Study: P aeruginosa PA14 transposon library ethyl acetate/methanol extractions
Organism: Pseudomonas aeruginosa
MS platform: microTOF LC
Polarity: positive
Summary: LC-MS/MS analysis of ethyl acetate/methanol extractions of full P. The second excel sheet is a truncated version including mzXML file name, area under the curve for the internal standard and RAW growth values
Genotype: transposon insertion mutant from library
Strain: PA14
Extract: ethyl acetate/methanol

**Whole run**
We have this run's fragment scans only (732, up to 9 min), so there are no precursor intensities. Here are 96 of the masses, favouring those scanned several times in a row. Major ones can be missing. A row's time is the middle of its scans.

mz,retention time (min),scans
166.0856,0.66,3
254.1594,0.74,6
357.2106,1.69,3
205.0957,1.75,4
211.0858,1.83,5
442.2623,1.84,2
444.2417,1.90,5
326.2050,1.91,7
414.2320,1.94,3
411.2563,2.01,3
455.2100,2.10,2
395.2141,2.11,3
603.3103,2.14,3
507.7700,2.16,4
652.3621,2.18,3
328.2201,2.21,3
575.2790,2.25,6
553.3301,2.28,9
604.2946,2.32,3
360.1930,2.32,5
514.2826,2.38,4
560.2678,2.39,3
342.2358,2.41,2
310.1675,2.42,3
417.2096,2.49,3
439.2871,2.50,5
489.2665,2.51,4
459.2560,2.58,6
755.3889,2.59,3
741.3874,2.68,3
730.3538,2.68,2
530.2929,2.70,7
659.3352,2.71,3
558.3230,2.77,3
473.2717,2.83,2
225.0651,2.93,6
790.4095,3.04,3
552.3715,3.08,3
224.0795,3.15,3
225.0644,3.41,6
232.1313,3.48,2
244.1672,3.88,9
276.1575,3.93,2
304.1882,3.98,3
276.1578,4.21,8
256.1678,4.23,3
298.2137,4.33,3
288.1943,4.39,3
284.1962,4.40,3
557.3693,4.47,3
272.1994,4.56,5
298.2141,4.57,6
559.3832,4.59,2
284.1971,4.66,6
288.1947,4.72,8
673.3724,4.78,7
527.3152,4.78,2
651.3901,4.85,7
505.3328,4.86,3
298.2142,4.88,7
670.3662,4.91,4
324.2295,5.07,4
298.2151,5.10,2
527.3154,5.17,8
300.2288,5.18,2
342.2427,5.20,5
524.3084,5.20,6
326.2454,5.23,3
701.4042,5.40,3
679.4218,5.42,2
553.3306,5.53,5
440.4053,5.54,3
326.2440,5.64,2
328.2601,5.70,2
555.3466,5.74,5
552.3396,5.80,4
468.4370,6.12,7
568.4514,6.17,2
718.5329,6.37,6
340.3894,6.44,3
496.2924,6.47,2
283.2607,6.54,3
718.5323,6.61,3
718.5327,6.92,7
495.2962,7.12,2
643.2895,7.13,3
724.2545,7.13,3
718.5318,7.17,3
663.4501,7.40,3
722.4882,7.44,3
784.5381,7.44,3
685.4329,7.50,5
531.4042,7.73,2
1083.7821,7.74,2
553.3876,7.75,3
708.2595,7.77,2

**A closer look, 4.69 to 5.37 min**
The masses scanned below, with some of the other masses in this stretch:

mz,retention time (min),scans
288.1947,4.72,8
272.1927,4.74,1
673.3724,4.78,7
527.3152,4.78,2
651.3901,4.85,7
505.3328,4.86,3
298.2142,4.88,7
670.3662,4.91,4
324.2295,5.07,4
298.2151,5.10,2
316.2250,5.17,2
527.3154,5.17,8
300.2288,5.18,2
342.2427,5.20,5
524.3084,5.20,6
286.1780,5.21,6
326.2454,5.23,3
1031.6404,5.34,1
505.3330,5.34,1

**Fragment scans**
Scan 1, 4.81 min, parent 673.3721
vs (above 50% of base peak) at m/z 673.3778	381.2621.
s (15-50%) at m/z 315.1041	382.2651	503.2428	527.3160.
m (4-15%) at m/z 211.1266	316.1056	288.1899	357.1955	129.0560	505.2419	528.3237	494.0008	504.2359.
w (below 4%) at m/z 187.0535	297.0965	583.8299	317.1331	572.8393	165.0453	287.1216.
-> Best ion formula, uncertain: C32H58NaO13+. A better scan would help confirm this.
Peaks: 129.0560 C6H9O3+; 527.3160 C26H48NaO9+; 673.3778 C32H58NaO13+ precursor
Possible structures for C32H58O13 [M+Na]+ (probability): Rha-Rha-C10-C10, CCCCCCCC(CC(=O)O)OC(=O)CC(CCCCCCC)OC1OC(C)C(O)C(O)C1OC1OC(C)C(O)C(O)C1O (0.24); CCCCCCCC(CC(=O)O)OC(=O)CC(CCCCCCC)OC1OC(C)C(O)C(OC2OC(C)C(O)C(O)C2O)C1O (0.04); CC1OC(OC2C(OCCCCCCCCCC(=O)OCCCCCCCCCC(=O)O)OC(C)C(O)C2O)C(O)C(O)C1O (0.03); none of these (0.69)

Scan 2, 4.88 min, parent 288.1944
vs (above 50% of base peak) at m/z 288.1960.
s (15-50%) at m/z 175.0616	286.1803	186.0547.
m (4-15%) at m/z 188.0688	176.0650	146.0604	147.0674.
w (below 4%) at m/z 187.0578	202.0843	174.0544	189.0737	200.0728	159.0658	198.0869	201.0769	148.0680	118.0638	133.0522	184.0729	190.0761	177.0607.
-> The ion is C18H26NO2+.

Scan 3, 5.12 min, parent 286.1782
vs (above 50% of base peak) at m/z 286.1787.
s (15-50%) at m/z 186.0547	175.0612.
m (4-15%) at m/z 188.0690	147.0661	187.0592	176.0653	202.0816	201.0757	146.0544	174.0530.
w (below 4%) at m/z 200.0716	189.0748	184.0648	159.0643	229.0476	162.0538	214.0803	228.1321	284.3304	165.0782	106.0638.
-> Likely calcium adduct ion: CaC15H29NNa+.

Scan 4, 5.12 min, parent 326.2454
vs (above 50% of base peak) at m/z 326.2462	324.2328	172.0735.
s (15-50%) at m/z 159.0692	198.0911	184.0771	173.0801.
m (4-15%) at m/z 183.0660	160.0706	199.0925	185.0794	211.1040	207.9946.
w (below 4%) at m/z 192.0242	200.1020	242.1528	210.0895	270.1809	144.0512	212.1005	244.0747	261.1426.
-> C22H32NO+; most likely C22H31NO as [M+H]+. No structure assigned.

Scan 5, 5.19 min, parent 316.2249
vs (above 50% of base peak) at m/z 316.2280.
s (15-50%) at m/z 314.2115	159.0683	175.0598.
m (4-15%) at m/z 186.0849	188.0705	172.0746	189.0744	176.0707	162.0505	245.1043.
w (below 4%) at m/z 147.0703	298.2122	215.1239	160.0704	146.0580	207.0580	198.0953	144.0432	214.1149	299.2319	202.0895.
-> Best ion formula, uncertain: C20H30NO2+. A better scan would help confirm this.

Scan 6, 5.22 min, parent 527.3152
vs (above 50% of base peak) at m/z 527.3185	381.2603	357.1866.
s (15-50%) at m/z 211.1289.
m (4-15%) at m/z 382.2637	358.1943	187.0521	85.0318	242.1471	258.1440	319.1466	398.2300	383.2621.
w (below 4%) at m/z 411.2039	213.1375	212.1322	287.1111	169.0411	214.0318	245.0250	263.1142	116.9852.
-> [M+Na]+ of C26H48O9; a weak lead is Rha-C10-C10, CCCCCCCC(CC(=O)O)OC(=O)CC(CCCCCCC)OC1OC(C)C(O)C(O)C1O or something close to it.
Peaks: 211.1289 C10H20NaO3+; 263.1142 C11H19O7+; 381.2603 C20H38NaO5+; 527.3185 C26H48NaO9+ precursor

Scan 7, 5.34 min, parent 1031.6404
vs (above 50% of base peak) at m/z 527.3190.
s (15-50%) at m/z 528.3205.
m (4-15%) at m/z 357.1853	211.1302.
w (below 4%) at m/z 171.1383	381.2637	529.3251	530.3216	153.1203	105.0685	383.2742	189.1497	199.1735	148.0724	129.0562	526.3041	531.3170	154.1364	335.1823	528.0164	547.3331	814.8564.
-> The ion is C52H96NaO18+. Much of the strong signal is not assigned to this ion.

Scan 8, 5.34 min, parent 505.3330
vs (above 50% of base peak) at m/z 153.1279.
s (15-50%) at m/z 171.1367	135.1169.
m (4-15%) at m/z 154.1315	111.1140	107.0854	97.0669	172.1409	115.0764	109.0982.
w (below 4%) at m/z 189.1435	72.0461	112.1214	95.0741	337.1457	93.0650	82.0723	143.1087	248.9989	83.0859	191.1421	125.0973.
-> Likely Rha-C10-C10, CCCCCCCC(CC(=O)O)OC(=O)CC(CCCCCCC)OC1OC(C)C(O)C(O)C1O or a close isomer (C26H48O9, [M+H]+). Likely class: Fatty Acyls.
Peaks: 107.0854 C8H11+; 115.0764 C6H11O2+; 135.1169 C10H15+; 153.1279 C10H17O+; 171.1367 C10H19O2+

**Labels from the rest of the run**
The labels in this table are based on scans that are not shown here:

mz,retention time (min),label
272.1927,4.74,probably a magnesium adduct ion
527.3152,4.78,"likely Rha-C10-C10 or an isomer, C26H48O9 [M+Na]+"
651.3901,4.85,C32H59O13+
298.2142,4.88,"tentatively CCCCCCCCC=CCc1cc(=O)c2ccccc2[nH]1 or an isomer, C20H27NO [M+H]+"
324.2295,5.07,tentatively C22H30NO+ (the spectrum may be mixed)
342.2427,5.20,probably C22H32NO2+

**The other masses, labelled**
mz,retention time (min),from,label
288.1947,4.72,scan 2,probably C18H26NO2+
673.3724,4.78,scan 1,tentatively C32H58NaO13+
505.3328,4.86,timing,probably [M+H]+ of the molecule that gives 527.3152 (likely Rha-C10-C10 or an isomer)
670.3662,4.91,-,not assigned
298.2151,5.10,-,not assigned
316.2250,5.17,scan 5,tentatively C20H30NO2+
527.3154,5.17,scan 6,"tentatively Rha-C10-C10 or an isomer, C26H48O9 [M+Na]+"
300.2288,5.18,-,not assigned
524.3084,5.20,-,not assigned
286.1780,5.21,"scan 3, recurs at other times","probably a calcium adduct ion (perhaps background, or a peak's tail)"
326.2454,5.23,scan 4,probably C22H31NO [M+H]+
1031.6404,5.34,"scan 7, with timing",probably [2M+Na]+ of the molecule that gives 505.3330 (likely Rha-C10-C10 or an isomer)
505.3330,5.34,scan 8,"likely Rha-C10-C10 or an isomer, C26H48O9 [M+H]+"

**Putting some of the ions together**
- At 4.78 min, 2 masses probably come from one molecule, likely Rha-C10-C10 or an isomer (C26H48O9): 527.3152 [M+Na]+ and 505.3328 [M+H]+.
- At 5.34 min, 2 masses probably come from one molecule, likely Rha-C10-C10 or an isomer (C26H48O9): 505.3330 [M+H]+ and 1031.6404 [2M+Na]+.